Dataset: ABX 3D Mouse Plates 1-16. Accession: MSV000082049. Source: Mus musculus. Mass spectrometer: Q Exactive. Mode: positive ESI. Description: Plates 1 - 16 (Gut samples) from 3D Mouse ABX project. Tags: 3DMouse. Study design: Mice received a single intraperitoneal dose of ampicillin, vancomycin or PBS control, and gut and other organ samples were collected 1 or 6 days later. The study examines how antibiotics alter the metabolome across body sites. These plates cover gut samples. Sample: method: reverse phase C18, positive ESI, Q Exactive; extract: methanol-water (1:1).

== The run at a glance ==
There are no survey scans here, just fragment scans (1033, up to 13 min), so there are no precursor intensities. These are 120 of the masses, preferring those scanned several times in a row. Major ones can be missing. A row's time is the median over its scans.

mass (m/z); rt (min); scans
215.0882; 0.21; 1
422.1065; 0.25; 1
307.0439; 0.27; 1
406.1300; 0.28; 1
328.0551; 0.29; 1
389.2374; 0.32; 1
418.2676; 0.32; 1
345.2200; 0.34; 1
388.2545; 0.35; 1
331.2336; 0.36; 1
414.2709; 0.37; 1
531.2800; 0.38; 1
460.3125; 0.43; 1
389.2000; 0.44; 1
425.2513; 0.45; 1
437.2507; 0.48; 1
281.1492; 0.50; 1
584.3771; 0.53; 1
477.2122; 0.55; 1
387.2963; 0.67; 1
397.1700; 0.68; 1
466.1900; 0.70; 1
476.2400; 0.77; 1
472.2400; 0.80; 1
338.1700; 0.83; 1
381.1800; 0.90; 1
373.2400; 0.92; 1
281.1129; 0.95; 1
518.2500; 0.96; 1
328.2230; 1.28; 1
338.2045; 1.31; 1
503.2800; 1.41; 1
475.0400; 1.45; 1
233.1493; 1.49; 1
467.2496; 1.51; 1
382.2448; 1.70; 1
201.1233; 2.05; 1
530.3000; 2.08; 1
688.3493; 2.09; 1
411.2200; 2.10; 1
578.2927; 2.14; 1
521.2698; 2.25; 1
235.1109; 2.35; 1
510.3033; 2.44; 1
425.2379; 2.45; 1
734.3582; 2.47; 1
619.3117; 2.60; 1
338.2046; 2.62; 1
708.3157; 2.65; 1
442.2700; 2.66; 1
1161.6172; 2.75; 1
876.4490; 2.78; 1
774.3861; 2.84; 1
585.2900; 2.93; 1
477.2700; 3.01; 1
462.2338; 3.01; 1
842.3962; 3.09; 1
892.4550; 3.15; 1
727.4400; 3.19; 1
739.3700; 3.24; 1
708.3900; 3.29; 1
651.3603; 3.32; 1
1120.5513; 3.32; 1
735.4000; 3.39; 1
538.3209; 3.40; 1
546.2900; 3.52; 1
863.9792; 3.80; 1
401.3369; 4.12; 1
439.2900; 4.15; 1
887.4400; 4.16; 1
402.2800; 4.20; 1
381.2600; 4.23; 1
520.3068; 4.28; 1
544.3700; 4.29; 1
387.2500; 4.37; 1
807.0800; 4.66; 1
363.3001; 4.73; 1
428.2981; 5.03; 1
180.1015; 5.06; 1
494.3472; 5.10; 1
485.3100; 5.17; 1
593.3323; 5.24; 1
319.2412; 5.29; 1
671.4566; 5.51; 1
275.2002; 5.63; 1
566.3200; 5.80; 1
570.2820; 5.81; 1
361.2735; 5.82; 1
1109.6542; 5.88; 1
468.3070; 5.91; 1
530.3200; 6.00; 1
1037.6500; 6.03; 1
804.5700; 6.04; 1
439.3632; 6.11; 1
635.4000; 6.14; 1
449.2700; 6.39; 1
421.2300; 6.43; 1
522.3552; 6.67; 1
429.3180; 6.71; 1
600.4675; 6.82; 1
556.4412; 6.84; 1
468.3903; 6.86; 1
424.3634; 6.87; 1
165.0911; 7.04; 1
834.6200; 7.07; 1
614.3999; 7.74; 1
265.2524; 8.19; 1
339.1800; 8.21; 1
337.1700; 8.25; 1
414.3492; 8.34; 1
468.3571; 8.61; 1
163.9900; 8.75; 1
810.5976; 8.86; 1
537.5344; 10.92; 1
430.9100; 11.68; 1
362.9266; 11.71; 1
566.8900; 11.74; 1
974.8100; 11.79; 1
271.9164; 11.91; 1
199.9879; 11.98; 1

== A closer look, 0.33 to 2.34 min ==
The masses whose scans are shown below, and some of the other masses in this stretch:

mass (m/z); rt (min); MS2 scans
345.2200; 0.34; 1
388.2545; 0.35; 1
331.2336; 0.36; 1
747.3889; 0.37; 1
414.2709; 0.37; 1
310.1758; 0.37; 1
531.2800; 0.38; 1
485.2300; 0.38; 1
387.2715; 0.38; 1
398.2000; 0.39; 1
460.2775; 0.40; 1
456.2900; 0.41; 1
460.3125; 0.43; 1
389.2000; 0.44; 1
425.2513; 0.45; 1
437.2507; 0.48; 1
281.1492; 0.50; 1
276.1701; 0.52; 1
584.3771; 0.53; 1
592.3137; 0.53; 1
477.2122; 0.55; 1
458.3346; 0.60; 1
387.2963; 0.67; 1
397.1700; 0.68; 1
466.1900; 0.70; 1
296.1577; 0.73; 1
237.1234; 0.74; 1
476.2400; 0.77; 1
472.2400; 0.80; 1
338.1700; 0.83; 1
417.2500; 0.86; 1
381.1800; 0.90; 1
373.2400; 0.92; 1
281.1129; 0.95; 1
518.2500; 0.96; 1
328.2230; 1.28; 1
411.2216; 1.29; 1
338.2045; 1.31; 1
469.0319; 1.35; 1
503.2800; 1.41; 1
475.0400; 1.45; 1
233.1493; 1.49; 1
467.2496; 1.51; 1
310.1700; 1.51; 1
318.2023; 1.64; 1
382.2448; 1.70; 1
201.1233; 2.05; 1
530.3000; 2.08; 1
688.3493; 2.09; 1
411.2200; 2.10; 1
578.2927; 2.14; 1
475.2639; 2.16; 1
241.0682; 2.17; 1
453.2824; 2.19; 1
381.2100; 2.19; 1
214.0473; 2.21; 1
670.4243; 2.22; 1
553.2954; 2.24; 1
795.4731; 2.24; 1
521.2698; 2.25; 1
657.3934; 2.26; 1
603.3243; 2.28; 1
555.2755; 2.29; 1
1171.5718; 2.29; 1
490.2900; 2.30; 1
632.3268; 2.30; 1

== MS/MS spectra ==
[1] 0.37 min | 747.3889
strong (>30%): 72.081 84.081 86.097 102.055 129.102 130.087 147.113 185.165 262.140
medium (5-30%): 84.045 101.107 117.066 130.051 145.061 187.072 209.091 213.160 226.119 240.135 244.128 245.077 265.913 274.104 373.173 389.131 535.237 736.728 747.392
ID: Tentatively CC(C)CC(NC(=O)C(N)C(C)C)C(=O)NC(CO)C(=O)NCC(=O)NC(CCC(=O)O)C(=O)NC(CC(=O)O)C(=O)NC(CCCCN)C(=O)O or a related isomer (C31H54N8O13, [M+H]+).
Annotated peaks: 72.081 = C4H10N+; 84.045 = C4H6NO+; 84.081 = C5H10N+; 86.097 = C5H12N+; 101.107 = C5H13N2+; 102.055 = C4H8NO2+; 117.066 = C4H9N2O2+; 130.087 = C6H12NO2+; 145.061 = C5H9N2O3+; 147.113 = C6H15N2O2+; 185.165 = C10H21N2O+; 187.072 = C7H11N2O4+; 213.160 = C11H21N2O2+; 226.119 = C10H16N3O3+; 240.135 = C11H18N3O3+; 747.392 = precursor
Structure candidates for C31H54N8O13 [M+H]+, most likely first: CC(C)CC(NC(=O)C(N)C(C)C)C(=O)NC(CO)C(=O)NCC(=O)NC(CCC(=O)O)C(=O)NC(CC(=O)O)C(=O)NC(CCCCN)C(=O)O (0.33); not listed (0.67)

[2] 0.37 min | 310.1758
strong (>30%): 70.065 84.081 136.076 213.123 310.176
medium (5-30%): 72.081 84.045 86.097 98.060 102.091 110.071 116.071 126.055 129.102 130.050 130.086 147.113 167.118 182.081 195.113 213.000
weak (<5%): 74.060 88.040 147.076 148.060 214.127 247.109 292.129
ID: Likely Pro-Pro-Pro, O=C(O)C1CCCN1C(=O)C1CCCN1C(=O)C1CCCN1 or a close isomer (C15H23N3O4, [M+H]+). Class: Polypeptides.
Annotated peaks: 70.065 = C4H8N+; 72.081 = C4H10N+; 74.060 = C3H8NO+; 84.045 = C4H6NO+; 84.081 = C5H10N+; 86.097 = C5H12N+; 88.040 = C3H6NO2+; 98.060 = C5H8NO+; 102.091 = C5H12NO+; 110.071 = C5H8N3+; 116.071 = C5H10NO2+; 126.055 = C6H8NO2+; 130.050 = C5H8NO3+; 130.086 = C6H12NO2+; 136.076 = C8H10NO+; 147.076 = C5H11N2O3+; 147.113 = C6H15N2O2+; 148.060 = C5H10NO4+; 167.118 = C9H15N2O+; 182.081 = C9H12NO3+; 195.113 = C10H15N2O2+; 213.123 = C10H17N2O3+ (C5H7NO lost); 310.176 = precursor

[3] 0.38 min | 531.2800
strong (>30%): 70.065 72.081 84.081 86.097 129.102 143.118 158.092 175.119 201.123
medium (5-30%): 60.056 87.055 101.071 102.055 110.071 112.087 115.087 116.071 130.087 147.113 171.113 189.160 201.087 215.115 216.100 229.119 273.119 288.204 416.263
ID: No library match. No formula scored well. Fragments with one fitting formula: 158.092 C6H12N3O2+, 147.113 C6H15N2O2+, 143.118 C7H15N2O+, 130.087 C6H12NO2+, 116.071 C5H10NO2+, 115.087 C5H11N2O+, 112.087 C5H10N3+, 110.071 C5H8N3+, 102.055 C4H8NO2+, 101.071 C4H9N2O+, 87.055 C3H7N2O+, 86.097 C5H12N+, 84.081 C5H10N+, 72.081 C4H10N+, 70.065 C4H8N+. Possible markers: 86.097 (leucine or isoleucine immonium), 84.081 (lysine or pipecolate immonium), 70.065 (proline immonium).

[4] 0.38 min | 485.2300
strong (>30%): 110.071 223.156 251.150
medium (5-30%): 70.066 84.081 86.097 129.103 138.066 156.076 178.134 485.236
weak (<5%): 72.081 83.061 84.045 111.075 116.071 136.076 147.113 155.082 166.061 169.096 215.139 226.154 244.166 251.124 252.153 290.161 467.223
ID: Best ion formula, uncertain: C18H34N6NaO8+. Another ion of the same compound would help confirm this.
Annotated peaks: 70.066 = C4H8N+; 84.081 = C5H10N+; 86.097 = C5H12N+; 110.071 = C5H8N3+; 136.076 = C8H10NO+; 138.066 = C6H8N3O+; 147.113 = C6H15N2O2+; 156.076 = C6H10N3O2+; 178.134 = C10H16N3+; 215.139 = C10H19N2O3+; 223.156 = C11H19N4O+; 244.166 = C11H22N3O3+; 467.223 = C18H32N6NaO7+ (H2O lost); 485.236 = precursor

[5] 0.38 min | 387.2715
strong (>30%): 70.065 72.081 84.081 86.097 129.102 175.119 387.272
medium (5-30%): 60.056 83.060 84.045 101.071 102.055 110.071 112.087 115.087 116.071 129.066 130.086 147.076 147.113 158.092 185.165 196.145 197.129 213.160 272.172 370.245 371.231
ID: Tentatively isoleucylvalylarginine, CCC(C)C(N)C(=O)NC(C(=O)NC(CCCN=C(N)N)C(=O)O)C(C)C or a related isomer (C17H34N6O4, [M+H]+). Class: Polypeptides.
Annotated peaks: 70.065 = C4H8N+; 72.081 = C4H10N+; 83.060 = C4H7N2+; 84.045 = C4H6NO+; 84.081 = C5H10N+; 86.097 = C5H12N+; 101.071 = C4H9N2O+; 102.055 = C4H8NO2+; 110.071 = C5H8N3+; 112.087 = C5H10N3+; 115.087 = C5H11N2O+; 116.071 = C5H10NO2+; 129.066 = C5H9N2O2+; 130.086 = C6H12NO2+; 147.076 = C5H11N2O3+; 147.113 = C6H15N2O2+; 158.092 = C6H12N3O2+; 175.119 = C6H15N4O2+; 185.165 = C10H21N2O+; 196.145 = C10H18N3O+; 197.129 = C10H17N2O2+; 213.160 = C11H21N2O2+; 272.172 = C11H22N5O3+; 370.245 = C17H32N5O4+ (NH3 lost); 387.272 = precursor
Structure candidates for C17H34N6O4 [M+H]+, most likely first: isoleucylvalylarginine, CCC(C)C(N)C(=O)NC(C(=O)NC(CCCN=C(N)N)C(=O)O)C(C)C (0.19); leucylvalylarginine, CC(C)CC(N)C(=O)NC(C(=O)NC(CCCNC(=N)N)C(=O)O)C(C)C (0.08); valylleucylarginine, CC(C)CC(NC(=O)C(N)C(C)C)C(=O)NC(CCCN=C(N)N)C(=O)O (0.05); VIR, CCC(C)C(NC(=O)C(N)C(C)C)C(=O)NC(CCCN=C(N)N)C(=O)O (0.05); not listed (0.63)

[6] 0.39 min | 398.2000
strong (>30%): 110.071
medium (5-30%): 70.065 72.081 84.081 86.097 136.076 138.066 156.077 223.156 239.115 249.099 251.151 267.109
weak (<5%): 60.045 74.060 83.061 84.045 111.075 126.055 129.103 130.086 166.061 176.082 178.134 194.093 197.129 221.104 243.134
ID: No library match. No formula scored well. Fragments with one fitting formula: 138.066 C6H8N3O+, 136.076 C8H10NO+, 110.071 C5H8N3+, 86.097 C5H12N+, 84.081 C5H10N+, 72.081 C4H10N+, 70.065 C4H8N+. Possible markers: 136.076 (tyrosine immonium), 110.071 (histidine immonium).

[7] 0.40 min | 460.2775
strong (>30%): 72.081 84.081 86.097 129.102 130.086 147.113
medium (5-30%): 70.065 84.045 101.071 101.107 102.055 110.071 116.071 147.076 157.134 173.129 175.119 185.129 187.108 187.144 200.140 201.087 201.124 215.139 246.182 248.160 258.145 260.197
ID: C20H38N5O7+; most likely C20H37N5O7 as [M+H]+. No structure assigned.
Annotated peaks: 70.065 = C4H8N+; 72.081 = C4H10N+; 84.045 = C4H6NO+; 84.081 = C5H10N+; 86.097 = C5H12N+; 101.071 = C4H9N2O+; 101.107 = C5H13N2+; 102.055 = C4H8NO2+; 110.071 = C5H8N3+; 116.071 = C5H10NO2+; 130.086 = C6H12NO2+; 147.076 = C5H11N2O3+; 147.113 = C6H15N2O2+; 157.134 = C8H17N2O+; 173.129 = C8H17N2O2+; 175.119 = C6H15N4O2+; 185.129 = C9H17N2O2+; 187.108 = C8H15N2O3+; 187.144 = C9H19N2O2+; 200.140 = C9H18N3O2+; 201.087 = C8H13N2O4+; 201.124 = C9H17N2O3+; 215.139 = C10H19N2O3+; 246.182 = C11H24N3O3+; 248.160 = C10H22N3O4+; 258.145 = C11H20N3O4+; 260.197 = C12H26N3O3+

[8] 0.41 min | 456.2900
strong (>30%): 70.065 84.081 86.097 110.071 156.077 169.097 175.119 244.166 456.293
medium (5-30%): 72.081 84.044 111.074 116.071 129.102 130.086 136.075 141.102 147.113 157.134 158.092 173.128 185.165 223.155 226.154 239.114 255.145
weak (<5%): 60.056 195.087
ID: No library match. No formula scored well. Fragments with one fitting formula: 169.097 C8H13N2O2+, 158.092 C6H12N3O2+, 157.134 C8H17N2O+, 156.077 C6H10N3O2+, 147.113 C6H15N2O2+, 116.071 C5H10NO2+, 110.071 C5H8N3+, 86.097 C5H12N+, 84.081 C5H10N+, 84.044 C4H6NO+, 72.081 C4H10N+, 70.065 C4H8N+. Possible markers: 110.071 (histidine immonium), 86.097 (leucine or isoleucine immonium), 84.081 (lysine or pipecolate immonium).

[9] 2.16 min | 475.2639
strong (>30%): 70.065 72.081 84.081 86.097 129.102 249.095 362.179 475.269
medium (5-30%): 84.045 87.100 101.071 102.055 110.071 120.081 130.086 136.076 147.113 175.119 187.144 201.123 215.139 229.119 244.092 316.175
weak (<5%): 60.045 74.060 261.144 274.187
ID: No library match. No formula scored well. Fragments with one fitting formula: 147.113 C6H15N2O2+, 136.076 C8H10NO+, 130.086 C6H12NO2+, 120.081 C8H10N+, 110.071 C5H8N3+, 102.055 C4H8NO2+, 101.071 C4H9N2O+, 86.097 C5H12N+, 84.081 C5H10N+, 84.045 C4H6NO+, 72.081 C4H10N+, 70.065 C4H8N+. Possible markers: 110.071 (histidine immonium), 86.097 (leucine or isoleucine immonium), 84.081 (lysine or pipecolate immonium).

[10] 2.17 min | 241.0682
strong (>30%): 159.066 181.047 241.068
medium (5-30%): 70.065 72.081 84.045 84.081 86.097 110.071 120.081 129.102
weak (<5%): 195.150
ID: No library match. No formula scored well. Losses from the precursor: C2H4O2 to 181.047. Fragments with one fitting formula: 120.081 C8H10N+, 110.071 C5H8N3+, 84.045 C4H6NO+, 70.065 C4H8N+. Possible markers: 110.071 (histidine immonium), 84.045 (glutamate or glutamine fragment), 70.065 (proline immonium).

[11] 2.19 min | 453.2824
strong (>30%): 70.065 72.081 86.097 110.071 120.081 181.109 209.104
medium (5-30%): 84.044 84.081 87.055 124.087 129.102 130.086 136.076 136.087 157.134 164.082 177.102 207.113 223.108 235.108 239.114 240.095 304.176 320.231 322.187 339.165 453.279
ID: C21H37N6O5+; most likely C21H36N6O5 as [M+H]+. No structure assigned. Class: Polypeptides.
Annotated peaks: 70.065 = C4H8N+; 72.081 = C4H10N+; 84.044 = C4H6NO+; 84.081 = C5H10N+; 86.097 = C5H12N+; 87.055 = C3H7N2O+; 110.071 = C5H8N3+; 120.081 = C8H10N+; 124.087 = C6H10N3+; 130.086 = C6H12NO2+; 136.076 = C8H10NO+; 136.087 = C7H10N3+; 157.134 = C8H17N2O+; 164.082 = C8H10N3O+; 177.102 = C10H13N2O+; 181.109 = C8H13N4O+; 207.113 = C11H15N2O2+; 209.104 = C9H13N4O2+; 223.108 = C11H15N2O3+; 235.108 = C12H15N2O3+; 239.114 = C10H15N4O3+; 304.176 = C15H22N5O2+; 322.187 = C15H24N5O3+; 339.165 = C15H23N4O5+; 453.279 = precursor

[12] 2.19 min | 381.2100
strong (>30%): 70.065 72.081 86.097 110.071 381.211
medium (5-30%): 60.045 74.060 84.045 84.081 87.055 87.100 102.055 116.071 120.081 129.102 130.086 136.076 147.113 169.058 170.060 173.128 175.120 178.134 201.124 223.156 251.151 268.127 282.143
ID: C16H30N4NaO5+; most likely C16H30N4O5 as [M+Na]+. No structure assigned.
Annotated peaks: 60.045 = C2H6NO+; 70.065 = C4H8N+; 72.081 = C4H10N+; 74.060 = C3H8NO+; 84.045 = C4H6NO+; 84.081 = C5H10N+; 86.097 = C5H12N+; 87.055 = C3H7N2O+; 102.055 = C4H8NO2+; 110.071 = C5H8N3+; 116.071 = C5H10NO2+; 120.081 = C8H10N+; 130.086 = C6H12NO2+; 136.076 = C8H10NO+; 147.113 = C6H15N2O2+; 169.058 = C5H10N2NaO3+; 170.060 = C11H8NO+; 173.128 = C8H17N2O2+; 175.120 = C6H15N4O2+; 178.134 = C10H16N3+; 201.124 = C9H17N2O3+; 223.156 = C11H19N4O+; 268.127 = C10H19N3NaO4+; 282.143 = C11H21N3NaO4+ (C5H9NO lost); 381.211 = precursor
Structure candidates for C16H30N4O5 [M+Na]+, most likely first: Ile-Gln-Val, CCC(C)C(N)C(=O)NC(CCC(N)=O)C(=O)NC(C(=O)O)C(C)C (0.15); Leu-Gln-Val, CC(C)CC(N)C(=O)NC(CCC(N)=O)C(=O)NC(C(=O)O)C(C)C (0.03); not listed (0.82)

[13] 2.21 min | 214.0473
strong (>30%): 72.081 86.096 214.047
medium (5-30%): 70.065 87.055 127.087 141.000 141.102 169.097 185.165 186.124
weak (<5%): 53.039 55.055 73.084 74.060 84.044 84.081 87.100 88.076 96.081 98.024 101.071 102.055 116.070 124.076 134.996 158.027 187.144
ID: Ion formula C10H9NNaO3+; adduct and structure open. Another ion of the same compound would help confirm this. Much of the strong signal is not assigned to this ion.

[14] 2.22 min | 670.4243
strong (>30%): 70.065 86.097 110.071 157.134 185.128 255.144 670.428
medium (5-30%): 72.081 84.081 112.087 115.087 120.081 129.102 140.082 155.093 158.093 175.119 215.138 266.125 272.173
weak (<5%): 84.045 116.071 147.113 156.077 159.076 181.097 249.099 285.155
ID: C30H56N9O8+; most likely C30H55N9O8 as [M+H]+. No structure assigned.
Annotated peaks: 70.065 = C4H8N+; 72.081 = C4H10N+; 84.081 = C5H10N+; 86.097 = C5H12N+; 110.071 = C5H8N3+; 112.087 = C5H10N3+; 115.087 = C5H11N2O+; 120.081 = C8H10N+; 140.082 = C6H10N3O+; 155.093 = C6H11N4O+; 157.134 = C8H17N2O+; 158.093 = C6H12N3O2+; 175.119 = C6H15N4O2+; 185.128 = C9H17N2O2+; 215.138 = C10H19N2O3+; 255.144 = C10H23O7+; 272.173 = C11H22N5O3+; 670.428 = precursor

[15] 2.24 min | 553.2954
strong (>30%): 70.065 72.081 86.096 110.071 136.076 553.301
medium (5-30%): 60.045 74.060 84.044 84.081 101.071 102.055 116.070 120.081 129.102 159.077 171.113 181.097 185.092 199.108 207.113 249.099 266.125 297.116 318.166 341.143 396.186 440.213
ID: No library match. No formula scored well. Fragments with one fitting formula: 136.076 C8H10NO+, 120.081 C8H10N+, 116.070 C5H10NO2+, 110.071 C5H8N3+, 102.055 C4H8NO2+, 101.071 C4H9N2O+, 86.096 C5H12N+, 84.081 C5H10N+, 84.044 C4H6NO+, 74.060 C3H8NO+, 72.081 C4H10N+, 70.065 C4H8N+, 60.045 C2H6NO+. Possible markers: 136.076 (tyrosine immonium), 120.081 (phenylalanine immonium), 110.071 (histidine immonium).

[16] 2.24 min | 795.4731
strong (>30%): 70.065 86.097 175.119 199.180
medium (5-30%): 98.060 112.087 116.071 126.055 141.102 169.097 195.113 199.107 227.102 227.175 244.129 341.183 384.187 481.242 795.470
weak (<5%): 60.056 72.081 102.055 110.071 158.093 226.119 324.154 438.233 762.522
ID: Best ion formula, uncertain: C36H63N10O10+. Another ion of the same compound would help confirm this.
Annotated peaks: 70.065 = C4H8N+; 86.097 = C5H12N+; 98.060 = C5H8NO+; 112.087 = C5H10N3+; 116.071 = C5H10NO2+; 126.055 = C6H8NO2+; 141.102 = C7H13N2O+; 158.093 = C6H12N3O2+; 169.097 = C8H13N2O2+; 175.119 = C6H15N4O2+; 195.113 = C10H15N2O2+; 199.107 = C9H15N2O3+; 199.180 = C11H23N2O+; 226.119 = C10H16N3O3+; 227.102 = C10H15N2O4+; 227.175 = C12H23N2O2+; 244.129 = C10H18N3O4+; 324.154 = C11H18N9O3+; 795.470 = precursor

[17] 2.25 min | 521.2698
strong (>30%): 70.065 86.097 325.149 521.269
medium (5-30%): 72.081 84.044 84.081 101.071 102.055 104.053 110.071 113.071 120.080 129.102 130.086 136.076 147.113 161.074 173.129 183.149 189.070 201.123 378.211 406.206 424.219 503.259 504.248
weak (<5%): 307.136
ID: Best ion formula, uncertain: C22H38N6NaO7+. Another ion of the same compound would help confirm this.
Annotated peaks: 70.065 = C4H8N+; 72.081 = C4H10N+; 84.044 = C4H6NO+; 84.081 = C5H10N+; 86.097 = C5H12N+; 101.071 = C4H9N2O+; 102.055 = C4H8NO2+; 110.071 = C5H8N3+; 113.071 = C5H9N2O+; 120.080 = C8H10N+; 130.086 = C6H12NO2+; 136.076 = C8H10NO+; 147.113 = C6H15N2O2+; 173.129 = C8H17N2O2+; 183.149 = C10H19N2O+; 189.070 = C15H9+; 201.123 = C9H17N2O3+; 325.149 = C12H22N4NaO5+; 378.211 = C16H29N5NaO4+; 406.206 = C17H29N5NaO5+; 503.259 = C22H36N6NaO6+ (H2O lost); 521.269 = precursor

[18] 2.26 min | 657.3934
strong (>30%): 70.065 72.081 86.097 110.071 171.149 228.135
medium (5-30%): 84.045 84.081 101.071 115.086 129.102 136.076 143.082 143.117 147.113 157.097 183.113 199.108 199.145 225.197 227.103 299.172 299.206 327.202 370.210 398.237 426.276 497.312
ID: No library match. No formula scored well. Fragments with one fitting formula: 171.149 C9H19N2O+, 157.097 C7H13N2O2+, 147.113 C6H15N2O2+, 143.082 C6H11N2O2+, 136.076 C8H10NO+, 115.086 C5H11N2O+, 110.071 C5H8N3+, 101.071 C4H9N2O+, 86.097 C5H12N+, 84.081 C5H10N+, 84.045 C4H6NO+, 72.081 C4H10N+, 70.065 C4H8N+. Possible markers: 110.071 (histidine immonium), 86.097 (leucine or isoleucine immonium), 84.081 (lysine or pipecolate immonium).

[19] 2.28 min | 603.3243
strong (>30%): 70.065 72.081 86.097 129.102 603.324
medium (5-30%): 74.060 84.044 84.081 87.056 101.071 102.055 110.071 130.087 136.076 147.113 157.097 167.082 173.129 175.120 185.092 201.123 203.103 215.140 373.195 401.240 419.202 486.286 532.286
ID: C26H44N8NaO7+; most likely C26H44N8O7 as [M+Na]+. No structure assigned. Another ion of the same compound would help confirm this.
Annotated peaks: 70.065 = C4H8N+; 72.081 = C4H10N+; 74.060 = C3H8NO+; 84.044 = C4H6NO+; 84.081 = C5H10N+; 86.097 = C5H12N+; 87.056 = C3H7N2O+; 101.071 = C4H9N2O+; 102.055 = C4H8NO2+; 110.071 = C5H8N3+; 130.087 = C6H12NO2+; 136.076 = C8H10NO+; 147.113 = C6H15N2O2+; 157.097 = C7H13N2O2+; 167.082 = C8H11N2O2+; 173.129 = C8H17N2O2+; 175.120 = C6H15N4O2+; 185.092 = C8H13N2O3+; 201.123 = C9H17N2O3+; 603.324 = precursor

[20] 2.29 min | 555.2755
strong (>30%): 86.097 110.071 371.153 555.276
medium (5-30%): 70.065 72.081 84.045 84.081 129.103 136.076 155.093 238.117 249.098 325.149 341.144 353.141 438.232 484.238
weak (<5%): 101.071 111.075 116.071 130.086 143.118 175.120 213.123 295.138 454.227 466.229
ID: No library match. No formula scored well. Fragments with one fitting formula: 155.093 C6H11N4O+, 143.118 C7H15N2O+, 136.076 C8H10NO+, 116.071 C5H10NO2+, 110.071 C5H8N3+, 101.071 C4H9N2O+, 86.097 C5H12N+, 84.081 C5H10N+, 84.045 C4H6NO+, 72.081 C4H10N+, 70.065 C4H8N+. Possible markers: 110.071 (histidine immonium), 86.097 (leucine or isoleucine immonium), 84.081 (lysine or pipecolate immonium).

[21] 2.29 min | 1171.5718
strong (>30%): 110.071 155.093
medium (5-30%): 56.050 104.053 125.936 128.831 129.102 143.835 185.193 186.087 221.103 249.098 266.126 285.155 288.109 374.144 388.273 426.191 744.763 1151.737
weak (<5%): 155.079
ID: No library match. No formula scored well. Fragments with one fitting formula: 155.093 C6H11N4O+, 110.071 C5H8N3+, 56.050 C3H6N+. Possible markers: 110.071 (histidine immonium).

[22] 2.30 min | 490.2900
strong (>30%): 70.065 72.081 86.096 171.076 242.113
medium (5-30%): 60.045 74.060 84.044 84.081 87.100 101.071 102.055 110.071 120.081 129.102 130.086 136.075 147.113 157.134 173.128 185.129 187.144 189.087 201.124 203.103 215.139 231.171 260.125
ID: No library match. Tentative formulas, best first: C26H40N3O6+, score 0.17. Fragments with one fitting formula: 171.076 C7H11N2O3+, 157.134 C8H17N2O+, 147.113 C6H15N2O2+, 120.081 C8H10N+, 110.071 C5H8N3+, 102.055 C4H8NO2+, 101.071 C4H9N2O+, 86.096 C5H12N+, 84.081 C5H10N+, 84.044 C4H6NO+, 74.060 C3H8NO+, 72.081 C4H10N+, 70.065 C4H8N+, 60.045 C2H6NO+. Possible markers: 110.071 (histidine immonium), 86.096 (leucine or isoleucine immonium), 84.081 (lysine or pipecolate immonium).

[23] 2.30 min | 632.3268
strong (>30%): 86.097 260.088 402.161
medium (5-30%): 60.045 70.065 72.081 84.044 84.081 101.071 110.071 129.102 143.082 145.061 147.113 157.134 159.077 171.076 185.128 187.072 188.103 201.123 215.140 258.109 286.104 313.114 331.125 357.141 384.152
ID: C26H46N7O11+; most likely C26H45N7O11 as [M+H]+. No structure assigned.
Annotated peaks: 60.045 = C2H6NO+; 70.065 = C4H8N+; 72.081 = C4H10N+; 84.044 = C4H6NO+; 84.081 = C5H10N+; 86.097 = C5H12N+; 101.071 = C4H9N2O+; 110.071 = C5H8N3+; 143.082 = C6H11N2O2+; 145.061 = C5H9N2O3+; 147.113 = C6H15N2O2+; 157.134 = C8H17N2O+; 159.077 = C6H11N2O3+; 171.076 = C7H11N2O3+; 185.128 = C9H17N2O2+; 188.103 = C7H14N3O3+; 201.123 = C9H17N2O3+; 215.140 = C10H19N2O3+; 260.088 = C9H14N3O6+; 331.125 = C12H19N4O7+; 402.161 = C15H24N5O8+

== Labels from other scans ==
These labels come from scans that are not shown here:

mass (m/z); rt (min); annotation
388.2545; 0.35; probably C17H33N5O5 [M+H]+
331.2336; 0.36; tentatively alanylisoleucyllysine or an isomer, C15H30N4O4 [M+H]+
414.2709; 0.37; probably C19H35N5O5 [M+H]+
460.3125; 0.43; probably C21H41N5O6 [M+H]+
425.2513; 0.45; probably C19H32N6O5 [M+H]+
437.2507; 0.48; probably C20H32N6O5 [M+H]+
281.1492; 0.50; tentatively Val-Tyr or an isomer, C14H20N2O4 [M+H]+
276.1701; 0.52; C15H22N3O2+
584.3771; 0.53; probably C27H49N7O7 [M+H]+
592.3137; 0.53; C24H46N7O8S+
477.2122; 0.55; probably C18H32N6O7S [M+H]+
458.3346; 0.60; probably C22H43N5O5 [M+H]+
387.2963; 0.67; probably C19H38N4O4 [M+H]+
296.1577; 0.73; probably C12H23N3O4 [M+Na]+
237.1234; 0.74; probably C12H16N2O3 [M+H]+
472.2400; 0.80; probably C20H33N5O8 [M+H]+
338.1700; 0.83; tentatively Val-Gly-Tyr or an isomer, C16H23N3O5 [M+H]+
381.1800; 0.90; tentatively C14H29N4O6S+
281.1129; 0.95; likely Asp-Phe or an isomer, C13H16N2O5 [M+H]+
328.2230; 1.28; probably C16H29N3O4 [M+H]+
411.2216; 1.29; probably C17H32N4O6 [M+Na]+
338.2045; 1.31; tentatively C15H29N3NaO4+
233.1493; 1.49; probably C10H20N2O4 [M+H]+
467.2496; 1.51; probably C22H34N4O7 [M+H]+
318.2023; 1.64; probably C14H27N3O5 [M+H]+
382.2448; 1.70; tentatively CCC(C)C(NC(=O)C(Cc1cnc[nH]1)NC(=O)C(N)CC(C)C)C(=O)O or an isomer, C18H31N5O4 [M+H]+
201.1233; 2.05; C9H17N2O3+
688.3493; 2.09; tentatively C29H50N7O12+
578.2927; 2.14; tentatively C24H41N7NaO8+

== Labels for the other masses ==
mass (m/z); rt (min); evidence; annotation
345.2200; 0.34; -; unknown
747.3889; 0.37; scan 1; tentatively CC(C)CC(NC(=O)C(N)C(C)C)C(=O)NC(CO)C(=O)NCC(=O)NC(CCC(=O)O)C(=O)NC(CC(=O)O)C(=O)NC(CCCCN)C(=O)O or an isomer, C31H54N8O13 [M+H]+
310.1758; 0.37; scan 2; likely Pro-Pro-Pro or an isomer, C15H23N3O4 [M+H]+
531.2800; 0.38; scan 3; unknown
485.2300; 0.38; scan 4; tentatively C18H34N6NaO8+
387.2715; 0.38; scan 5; tentatively isoleucylvalylarginine or an isomer, C17H34N6O4 [M+H]+
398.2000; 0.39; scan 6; unknown
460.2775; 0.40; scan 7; probably C20H37N5O7 [M+H]+
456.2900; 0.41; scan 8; unknown
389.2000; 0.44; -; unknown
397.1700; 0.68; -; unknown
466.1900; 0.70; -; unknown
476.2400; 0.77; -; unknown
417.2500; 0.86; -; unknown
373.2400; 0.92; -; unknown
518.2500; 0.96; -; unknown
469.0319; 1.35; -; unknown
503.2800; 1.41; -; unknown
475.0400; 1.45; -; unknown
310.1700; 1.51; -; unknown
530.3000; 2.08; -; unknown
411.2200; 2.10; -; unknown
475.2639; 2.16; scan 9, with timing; probably [M+Na]+ of the molecule that gives 453.2824 (C21H36N6O5)
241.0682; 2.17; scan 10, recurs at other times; unknown (perhaps background, or a peak's tail)
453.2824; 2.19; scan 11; probably C21H36N6O5 [M+H]+
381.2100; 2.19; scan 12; probably C16H30N4O5 [M+Na]+
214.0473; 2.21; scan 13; probably C10H9NNaO3+ (the spectrum may be mixed)
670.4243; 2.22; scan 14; probably C30H55N9O8 [M+H]+
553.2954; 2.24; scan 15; unknown
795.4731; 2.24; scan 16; tentatively C36H63N10O10+
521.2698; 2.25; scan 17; tentatively C22H38N6NaO7+
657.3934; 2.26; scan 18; unknown
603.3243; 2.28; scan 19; probably C26H44N8O7 [M+Na]+
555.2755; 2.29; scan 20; unknown
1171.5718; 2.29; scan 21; unknown
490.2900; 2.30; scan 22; unknown
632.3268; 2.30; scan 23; probably C26H45N7O11 [M+H]+

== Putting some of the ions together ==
- At 2.19 min, 2 masses probably come from one molecule, C21H36N6O5: 453.2824 [M+H]+ and 475.2639 [M+Na]+.